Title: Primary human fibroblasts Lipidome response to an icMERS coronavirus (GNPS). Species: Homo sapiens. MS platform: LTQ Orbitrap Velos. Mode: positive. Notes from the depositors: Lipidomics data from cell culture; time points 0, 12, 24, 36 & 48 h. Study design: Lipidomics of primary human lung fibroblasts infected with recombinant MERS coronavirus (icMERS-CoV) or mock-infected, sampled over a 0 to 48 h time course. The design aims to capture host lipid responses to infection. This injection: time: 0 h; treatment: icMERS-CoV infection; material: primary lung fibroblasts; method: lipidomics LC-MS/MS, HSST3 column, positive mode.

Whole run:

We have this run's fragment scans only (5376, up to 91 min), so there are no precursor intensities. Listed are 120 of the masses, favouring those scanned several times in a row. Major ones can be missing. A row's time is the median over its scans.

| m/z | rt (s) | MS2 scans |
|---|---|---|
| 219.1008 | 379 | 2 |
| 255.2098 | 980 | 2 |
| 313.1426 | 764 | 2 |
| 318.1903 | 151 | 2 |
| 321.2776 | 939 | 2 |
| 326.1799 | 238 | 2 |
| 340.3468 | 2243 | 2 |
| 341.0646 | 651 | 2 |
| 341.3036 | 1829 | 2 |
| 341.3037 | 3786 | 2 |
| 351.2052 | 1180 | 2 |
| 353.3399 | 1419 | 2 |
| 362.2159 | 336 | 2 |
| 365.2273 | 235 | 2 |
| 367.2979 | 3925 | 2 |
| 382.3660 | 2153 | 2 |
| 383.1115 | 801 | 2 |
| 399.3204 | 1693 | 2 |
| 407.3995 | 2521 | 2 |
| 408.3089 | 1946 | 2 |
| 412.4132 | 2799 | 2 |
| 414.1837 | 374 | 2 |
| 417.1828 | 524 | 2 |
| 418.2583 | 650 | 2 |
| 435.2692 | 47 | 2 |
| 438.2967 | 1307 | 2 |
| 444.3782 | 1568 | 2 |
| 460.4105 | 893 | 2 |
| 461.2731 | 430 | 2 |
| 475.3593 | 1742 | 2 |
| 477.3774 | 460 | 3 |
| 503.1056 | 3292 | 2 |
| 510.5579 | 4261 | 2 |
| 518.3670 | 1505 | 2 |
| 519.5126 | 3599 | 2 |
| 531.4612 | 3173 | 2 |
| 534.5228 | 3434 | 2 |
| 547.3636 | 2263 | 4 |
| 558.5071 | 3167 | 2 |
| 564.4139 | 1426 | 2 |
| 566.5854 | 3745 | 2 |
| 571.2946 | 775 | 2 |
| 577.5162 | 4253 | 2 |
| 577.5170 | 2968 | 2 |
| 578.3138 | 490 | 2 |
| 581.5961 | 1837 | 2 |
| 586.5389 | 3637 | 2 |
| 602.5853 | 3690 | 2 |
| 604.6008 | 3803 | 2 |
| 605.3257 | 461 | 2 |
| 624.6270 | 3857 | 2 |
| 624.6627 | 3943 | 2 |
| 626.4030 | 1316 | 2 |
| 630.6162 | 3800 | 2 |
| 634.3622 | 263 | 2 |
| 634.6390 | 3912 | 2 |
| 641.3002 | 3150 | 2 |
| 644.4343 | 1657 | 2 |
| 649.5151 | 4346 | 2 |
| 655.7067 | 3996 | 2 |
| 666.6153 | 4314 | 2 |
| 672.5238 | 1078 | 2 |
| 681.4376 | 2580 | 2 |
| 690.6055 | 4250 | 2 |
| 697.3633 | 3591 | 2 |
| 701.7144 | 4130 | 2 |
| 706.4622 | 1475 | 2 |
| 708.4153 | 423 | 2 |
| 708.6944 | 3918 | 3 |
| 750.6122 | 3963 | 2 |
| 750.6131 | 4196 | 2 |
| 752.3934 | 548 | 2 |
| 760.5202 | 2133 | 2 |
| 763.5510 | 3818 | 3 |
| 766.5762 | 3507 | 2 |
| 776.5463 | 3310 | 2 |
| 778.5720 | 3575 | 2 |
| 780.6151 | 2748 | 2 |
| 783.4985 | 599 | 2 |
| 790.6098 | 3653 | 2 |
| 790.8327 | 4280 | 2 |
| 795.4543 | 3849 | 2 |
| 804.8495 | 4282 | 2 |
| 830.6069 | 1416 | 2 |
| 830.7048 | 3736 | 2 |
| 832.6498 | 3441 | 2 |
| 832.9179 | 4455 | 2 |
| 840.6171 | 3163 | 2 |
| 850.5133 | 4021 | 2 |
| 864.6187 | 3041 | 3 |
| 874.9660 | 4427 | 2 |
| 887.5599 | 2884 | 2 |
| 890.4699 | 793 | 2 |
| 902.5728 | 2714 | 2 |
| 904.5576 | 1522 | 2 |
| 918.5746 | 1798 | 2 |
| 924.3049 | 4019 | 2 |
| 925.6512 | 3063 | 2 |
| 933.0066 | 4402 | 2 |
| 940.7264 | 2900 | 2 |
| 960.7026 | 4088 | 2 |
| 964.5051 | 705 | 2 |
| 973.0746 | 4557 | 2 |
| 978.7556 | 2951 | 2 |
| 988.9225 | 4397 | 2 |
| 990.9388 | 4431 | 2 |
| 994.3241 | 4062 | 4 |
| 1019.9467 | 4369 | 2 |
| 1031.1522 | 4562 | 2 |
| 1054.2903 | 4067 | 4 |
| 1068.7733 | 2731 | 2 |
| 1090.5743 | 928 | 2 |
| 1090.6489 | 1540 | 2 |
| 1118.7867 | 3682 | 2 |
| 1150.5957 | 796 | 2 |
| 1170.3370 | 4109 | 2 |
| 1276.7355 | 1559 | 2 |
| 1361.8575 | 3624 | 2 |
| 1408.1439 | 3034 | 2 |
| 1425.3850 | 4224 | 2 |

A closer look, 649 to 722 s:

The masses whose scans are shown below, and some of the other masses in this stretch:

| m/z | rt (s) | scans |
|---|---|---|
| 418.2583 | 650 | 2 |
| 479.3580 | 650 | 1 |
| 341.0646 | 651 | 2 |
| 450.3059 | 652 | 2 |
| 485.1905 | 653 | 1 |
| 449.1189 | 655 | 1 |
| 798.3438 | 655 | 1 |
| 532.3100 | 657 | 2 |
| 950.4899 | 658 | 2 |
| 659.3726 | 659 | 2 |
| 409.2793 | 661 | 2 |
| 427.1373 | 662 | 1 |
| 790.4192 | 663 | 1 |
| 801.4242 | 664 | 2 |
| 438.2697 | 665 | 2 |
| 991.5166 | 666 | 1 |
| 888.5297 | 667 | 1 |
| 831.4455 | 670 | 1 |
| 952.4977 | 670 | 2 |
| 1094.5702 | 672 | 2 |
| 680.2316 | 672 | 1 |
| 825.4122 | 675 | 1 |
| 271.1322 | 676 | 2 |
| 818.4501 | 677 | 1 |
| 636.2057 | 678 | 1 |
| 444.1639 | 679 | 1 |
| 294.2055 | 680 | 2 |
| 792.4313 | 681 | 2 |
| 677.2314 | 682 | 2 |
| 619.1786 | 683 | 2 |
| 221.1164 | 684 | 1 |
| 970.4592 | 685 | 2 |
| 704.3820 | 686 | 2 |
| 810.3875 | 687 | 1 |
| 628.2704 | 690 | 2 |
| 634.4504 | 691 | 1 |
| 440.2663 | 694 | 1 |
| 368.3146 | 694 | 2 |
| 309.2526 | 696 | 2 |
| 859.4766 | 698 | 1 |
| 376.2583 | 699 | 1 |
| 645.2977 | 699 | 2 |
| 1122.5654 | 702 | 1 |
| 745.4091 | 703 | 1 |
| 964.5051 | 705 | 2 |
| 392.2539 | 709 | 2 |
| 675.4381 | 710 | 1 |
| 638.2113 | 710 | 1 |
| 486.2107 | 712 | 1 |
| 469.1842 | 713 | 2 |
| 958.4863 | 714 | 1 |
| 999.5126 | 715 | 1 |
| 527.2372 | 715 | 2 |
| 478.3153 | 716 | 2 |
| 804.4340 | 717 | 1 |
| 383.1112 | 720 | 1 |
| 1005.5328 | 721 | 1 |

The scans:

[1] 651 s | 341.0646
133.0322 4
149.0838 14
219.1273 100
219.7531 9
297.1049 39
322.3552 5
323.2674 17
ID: The ion is C18H13O7+. A better scan would help confirm this. Much of the strong signal is not assigned to this ion.

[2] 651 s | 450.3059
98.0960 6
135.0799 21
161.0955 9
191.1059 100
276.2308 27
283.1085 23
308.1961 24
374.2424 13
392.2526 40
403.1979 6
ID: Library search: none. No confident formula. Small ions: 135.0799 C9H11O+, 98.0960 C6H12N+.

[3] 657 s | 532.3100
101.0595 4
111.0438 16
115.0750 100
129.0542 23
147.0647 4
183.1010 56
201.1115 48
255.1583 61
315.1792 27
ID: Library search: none. Candidate ion formulas, none certain: C26H46NO10+, score 0.85; C27H50NO5S2+, score 0.13. Small ions: 129.0542 C6H9O3+, 115.0750 C6H11O2+, 111.0438 C6H7O2+.

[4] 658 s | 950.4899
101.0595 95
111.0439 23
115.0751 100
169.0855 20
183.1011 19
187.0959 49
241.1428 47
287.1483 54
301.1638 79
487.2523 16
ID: Tentative composition C45H76NO20+. Confidence 0.51.

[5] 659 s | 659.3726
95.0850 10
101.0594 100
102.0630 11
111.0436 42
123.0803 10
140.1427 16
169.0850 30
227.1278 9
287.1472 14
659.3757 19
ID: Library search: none. No confident formula. Small ions: 140.1427 C9H18N+, 123.0803 C8H11O+, 111.0436 C6H7O2+, 101.0594 C5H9O2+, 95.0850 C7H11+.

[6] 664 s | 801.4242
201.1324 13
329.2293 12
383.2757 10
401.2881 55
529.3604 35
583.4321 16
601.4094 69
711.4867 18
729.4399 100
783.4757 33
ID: Tentative composition C40H65O16+. A better scan would help confirm this. Confidence 0.81.
Candidates, with the chance of each:
(AA-BD)2 cylic, O=C1CCCCC(=O)OCCCCOC(=O)CCCCC(=O)OCCCCO1 as [2M+H]+ (0.12)
O=C1CCCCC(=O)OCCCCOC(=O)CCCCC(=O)OCCCCOC(=O)CCCCC(=O)OCCCCOC(=O)CCCCC(=O)OCCCCO1 as [M+H]+ (0.08)
not listed (0.80)

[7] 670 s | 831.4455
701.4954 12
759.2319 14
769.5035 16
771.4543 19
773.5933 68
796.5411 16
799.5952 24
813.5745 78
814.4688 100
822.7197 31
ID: Tentative composition C40H67N2O16+. Another ion of the same compound would help confirm this. Much of the strong signal is not assigned to this ion.

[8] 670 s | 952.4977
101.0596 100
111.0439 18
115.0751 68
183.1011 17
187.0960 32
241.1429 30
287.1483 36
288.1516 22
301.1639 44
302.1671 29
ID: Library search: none. No confident formula. Small ions: 115.0751 C6H11O2+, 111.0439 C6H7O2+, 101.0596 C5H9O2+.

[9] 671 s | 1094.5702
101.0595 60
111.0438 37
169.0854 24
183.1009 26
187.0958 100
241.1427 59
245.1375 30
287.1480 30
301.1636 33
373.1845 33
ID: C52H88NO23+; most likely C52H84O23 as [M+NH4]+. No structure assigned. Confidence 0.79.

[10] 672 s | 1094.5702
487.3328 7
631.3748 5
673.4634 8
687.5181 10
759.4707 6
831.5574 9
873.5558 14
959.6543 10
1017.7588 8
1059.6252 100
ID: Tentative composition C52H88NO23+. Much of the strong signal is not assigned to this ion.

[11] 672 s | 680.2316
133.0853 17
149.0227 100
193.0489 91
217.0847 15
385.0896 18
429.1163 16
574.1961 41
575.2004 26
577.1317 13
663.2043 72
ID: Tentative composition C35H38NO13+. Confidence 0.78.

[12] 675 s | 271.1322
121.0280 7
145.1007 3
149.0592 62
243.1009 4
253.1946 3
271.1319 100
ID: C17H19O3+; most likely C17H18O3 as [M+H]+. No structure assigned. Confidence 0.96.
Candidates for C17H18O3 [M+H]+, with the chance of each:
bis(4-ethoxyphenyl)methanone, CCOc1ccc(C(=O)c2ccc(OCC)cc2)cc1 (0.58)
bis(3-ethyl-4-hydroxyphenyl)methanone, CCc1cc(C(=O)c2ccc(O)c(CC)c2)ccc1O (0.03)
not listed (0.39)

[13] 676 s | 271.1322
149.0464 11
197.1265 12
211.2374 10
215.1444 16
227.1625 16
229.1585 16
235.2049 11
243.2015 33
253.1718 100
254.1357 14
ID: The ion is C17H19O3+. A better scan would help confirm this. Much of the strong signal is not assigned to this ion.

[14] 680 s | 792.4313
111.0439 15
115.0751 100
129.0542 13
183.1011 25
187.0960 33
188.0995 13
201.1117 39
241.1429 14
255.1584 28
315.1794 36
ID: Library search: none. No confident formula. Small ions: 129.0542 C6H9O3+, 115.0751 C6H11O2+, 111.0439 C6H7O2+.

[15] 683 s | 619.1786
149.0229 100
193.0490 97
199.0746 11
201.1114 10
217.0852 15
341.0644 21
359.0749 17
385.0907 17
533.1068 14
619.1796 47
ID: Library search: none. Candidate ion formulas, none certain: C33H31O12+, score 0.73. If right, neutral C33H30O12, [M+H]+.

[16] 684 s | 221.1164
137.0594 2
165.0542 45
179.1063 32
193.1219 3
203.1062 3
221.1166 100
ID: The ion is C13H17O3+. Confidence 1.00.

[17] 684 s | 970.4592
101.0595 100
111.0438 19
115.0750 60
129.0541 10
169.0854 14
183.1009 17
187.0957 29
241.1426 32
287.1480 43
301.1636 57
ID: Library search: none. No confident formula. Small ions: 129.0541 C6H9O3+, 115.0750 C6H11O2+, 111.0438 C6H7O2+, 101.0595 C5H9O2+.

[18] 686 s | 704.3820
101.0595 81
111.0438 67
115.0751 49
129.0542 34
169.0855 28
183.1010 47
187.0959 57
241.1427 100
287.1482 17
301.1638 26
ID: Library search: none. Candidate ion formulas, none certain: C34H58NO14+, score 0.60. If right, neutral C34H54O14, [M+NH4]+. Small ions: 129.0542 C6H9O3+, 115.0751 C6H11O2+, 111.0438 C6H7O2+, 101.0595 C5H9O2+.

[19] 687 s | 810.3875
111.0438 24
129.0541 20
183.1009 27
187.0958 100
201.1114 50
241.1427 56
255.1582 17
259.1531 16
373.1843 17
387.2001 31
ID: Tentative composition C40H60NO16+. Confidence 0.57.

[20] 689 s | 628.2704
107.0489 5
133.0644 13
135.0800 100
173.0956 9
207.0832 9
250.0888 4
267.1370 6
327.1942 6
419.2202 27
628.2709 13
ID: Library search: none. Candidate ion formulas, none certain: C31H43NNaO11+, score 0.45. Small ions: 135.0800 C9H11O+, 107.0489 C7H7O+.

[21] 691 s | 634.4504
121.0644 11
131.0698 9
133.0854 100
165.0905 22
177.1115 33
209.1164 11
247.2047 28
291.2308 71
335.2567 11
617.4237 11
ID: [M+NH4]+ of C33H60O10: Nonoxynol-9, CCCCCCCCCc1ccc(OCCOCCOCCOCCOCCOCCOCCOCCOCCO)cc1, or an isomer much like it. Confidence 0.98. Likely class: Phenol ethers.
Candidates for C33H60O10 [M+NH4]+, with the chance of each:
Nonoxynol-9, CCCCCCCCCc1ccc(OCCOCCOCCOCCOCCOCCOCCOCCOCCO)cc1 (0.32)
CCC(C)CC(C)(CC)c1ccc(OCCOCCOCCOCCOCCOCCOCCOCCOCCO)cc1 (0.06)
CCC(C)CCC(CC)c1ccc(OCCOCCOCCOCCOCCOCCOCCOCCOCCO)cc1 (0.05)
CCCCCCC(C)(C)c1ccc(OCCOCCOCCOCCOCCOCCOCCOCCOCCO)cc1 (0.04)
not listed (0.53)

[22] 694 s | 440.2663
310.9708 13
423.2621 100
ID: Tentative composition C20H42NO7S+. Confidence 0.41.

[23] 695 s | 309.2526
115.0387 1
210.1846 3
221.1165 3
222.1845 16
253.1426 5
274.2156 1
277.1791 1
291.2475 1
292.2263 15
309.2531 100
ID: The ion is C18H33N2O2+. Confidence 0.99.

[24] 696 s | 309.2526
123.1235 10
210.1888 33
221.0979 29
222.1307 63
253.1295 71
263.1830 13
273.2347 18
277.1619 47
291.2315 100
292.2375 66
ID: The ion is C18H33N2O2+. A better scan would help confirm this. Much of the strong signal is not assigned to this ion.

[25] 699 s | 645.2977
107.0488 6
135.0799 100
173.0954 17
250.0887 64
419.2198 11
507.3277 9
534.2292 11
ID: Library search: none. No confident formula. Small ions: 135.0799 C9H11O+, 107.0488 C7H7O+.

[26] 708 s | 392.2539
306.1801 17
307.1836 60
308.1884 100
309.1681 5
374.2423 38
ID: C21H34N3O4+; most likely C21H33N3O4 as [M+H]+. No structure assigned. A better scan would help confirm this. Confidence 0.77.

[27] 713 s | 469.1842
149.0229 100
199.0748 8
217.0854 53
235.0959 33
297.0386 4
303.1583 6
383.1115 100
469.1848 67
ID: Tentative composition C26H29O8+. Confidence 0.58.

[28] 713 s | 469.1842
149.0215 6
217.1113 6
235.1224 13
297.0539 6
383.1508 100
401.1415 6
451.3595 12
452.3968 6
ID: Tentative composition C26H29O8+. Another ion of the same compound would help confirm this.

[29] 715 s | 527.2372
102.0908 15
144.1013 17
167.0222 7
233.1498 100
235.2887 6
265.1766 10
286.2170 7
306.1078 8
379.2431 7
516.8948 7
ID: Tentative composition C28H35N2O8+. Another ion of the same compound would help confirm this. Confidence 0.76.

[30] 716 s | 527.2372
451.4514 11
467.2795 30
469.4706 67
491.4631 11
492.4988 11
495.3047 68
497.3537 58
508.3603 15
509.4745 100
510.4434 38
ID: Tentative composition C28H35N2O8+. Another ion of the same compound would help confirm this. Much of the strong signal is not assigned to this ion.

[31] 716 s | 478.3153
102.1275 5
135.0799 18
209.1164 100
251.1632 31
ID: Tentatively CC(C)OCC(O)COc1ccc(C(C)(C)c2ccc(OCC(O)COC(C)C)cc2)cc1 (C27H40O6, [M+NH4]+). Confidence 0.60. Likely class: Benzene and substituted derivatives.
Candidates for C27H40O6 [M+NH4]+, with the chance of each:
CC(C)OCC(O)COc1ccc(C(C)(C)c2ccc(OCC(O)COC(C)C)cc2)cc1 (0.60)
not listed (0.40)

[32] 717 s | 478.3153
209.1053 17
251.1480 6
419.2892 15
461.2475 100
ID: The ion is C27H44NO6+. A better scan would help confirm this. Much of the strong signal is not assigned to this ion.

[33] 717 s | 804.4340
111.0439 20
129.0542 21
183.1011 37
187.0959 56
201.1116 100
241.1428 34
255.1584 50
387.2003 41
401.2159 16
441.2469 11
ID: C39H66NO16+; most likely C39H62O16 as [M+NH4]+. No structure assigned. Confidence 0.96.

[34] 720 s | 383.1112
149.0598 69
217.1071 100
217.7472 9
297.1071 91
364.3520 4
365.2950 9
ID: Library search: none. Candidate ion formulas, none certain: C13H23N2O9S+, score 0.20.

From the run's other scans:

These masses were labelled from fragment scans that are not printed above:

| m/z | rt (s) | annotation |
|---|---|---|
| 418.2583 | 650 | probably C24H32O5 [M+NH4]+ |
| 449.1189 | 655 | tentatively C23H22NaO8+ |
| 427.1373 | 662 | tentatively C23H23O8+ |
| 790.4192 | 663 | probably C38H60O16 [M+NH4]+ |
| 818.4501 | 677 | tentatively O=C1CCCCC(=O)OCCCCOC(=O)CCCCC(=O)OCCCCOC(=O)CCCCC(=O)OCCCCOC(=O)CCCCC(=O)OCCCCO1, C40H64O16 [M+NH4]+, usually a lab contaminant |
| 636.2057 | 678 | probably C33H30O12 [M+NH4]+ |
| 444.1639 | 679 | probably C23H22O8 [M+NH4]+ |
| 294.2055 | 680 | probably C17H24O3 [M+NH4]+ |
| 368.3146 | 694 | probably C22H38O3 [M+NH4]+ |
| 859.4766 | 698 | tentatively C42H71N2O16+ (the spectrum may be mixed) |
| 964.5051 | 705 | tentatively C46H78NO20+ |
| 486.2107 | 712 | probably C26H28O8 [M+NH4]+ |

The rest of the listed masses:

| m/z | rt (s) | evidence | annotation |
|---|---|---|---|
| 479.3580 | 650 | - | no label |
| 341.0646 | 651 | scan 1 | probably C18H13O7+ (the spectrum may be mixed) |
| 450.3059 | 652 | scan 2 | no label |
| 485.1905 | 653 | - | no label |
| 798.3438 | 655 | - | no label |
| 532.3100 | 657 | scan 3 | no label |
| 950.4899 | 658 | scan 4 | tentatively C45H76NO20+ |
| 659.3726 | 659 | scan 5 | no label |
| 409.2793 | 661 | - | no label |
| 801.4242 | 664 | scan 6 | tentatively C40H65O16+ |
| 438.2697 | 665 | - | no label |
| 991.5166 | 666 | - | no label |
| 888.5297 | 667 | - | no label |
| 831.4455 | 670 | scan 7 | tentatively C40H67N2O16+ (the spectrum may be mixed) |
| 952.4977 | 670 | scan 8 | no label |
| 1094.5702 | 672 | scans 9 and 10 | probably C52H84O23 [M+NH4]+ |
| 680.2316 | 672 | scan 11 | tentatively C35H38NO13+ |
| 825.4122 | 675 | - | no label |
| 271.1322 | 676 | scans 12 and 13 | probably C17H18O3 [M+H]+ |
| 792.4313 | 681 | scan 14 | no label |
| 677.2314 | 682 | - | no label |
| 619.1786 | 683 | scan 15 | no label |
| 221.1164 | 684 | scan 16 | C13H17O3+ |
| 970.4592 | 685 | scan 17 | no label |
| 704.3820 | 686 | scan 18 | no label |
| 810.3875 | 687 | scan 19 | tentatively C40H60NO16+ |
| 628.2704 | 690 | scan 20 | no label |
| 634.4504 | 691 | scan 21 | Nonoxynol-9 or an isomer, C33H60O10 [M+NH4]+, usually a lab contaminant |
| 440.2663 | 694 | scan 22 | tentatively C20H42NO7S+ |
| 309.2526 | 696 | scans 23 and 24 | C18H33N2O2+ |
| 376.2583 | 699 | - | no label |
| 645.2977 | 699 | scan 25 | no label |
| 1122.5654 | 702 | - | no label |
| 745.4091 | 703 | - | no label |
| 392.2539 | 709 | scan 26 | probably C21H33N3O4 [M+H]+ |
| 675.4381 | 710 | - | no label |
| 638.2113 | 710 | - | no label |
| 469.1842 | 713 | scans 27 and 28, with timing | probably [M+H]+ of the molecule that gives 486.2107 (C26H28O8) |
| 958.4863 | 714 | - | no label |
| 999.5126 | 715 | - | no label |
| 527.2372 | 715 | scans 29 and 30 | tentatively C28H35N2O8+ |
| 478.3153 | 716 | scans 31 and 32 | tentatively CC(C)OCC(O)COc1ccc(C(C)(C)c2ccc(OCC(O)COC(C)C)cc2)cc1, C27H40O6 [M+NH4]+, usually a lab contaminant |
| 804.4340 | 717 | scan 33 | probably C39H62O16 [M+NH4]+ |
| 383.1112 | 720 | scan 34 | no label |
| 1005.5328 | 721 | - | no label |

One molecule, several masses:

- At 712 s, 2 masses probably come from one molecule, C26H28O8: 486.2107 [M+NH4]+ and 469.1842 [M+H]+.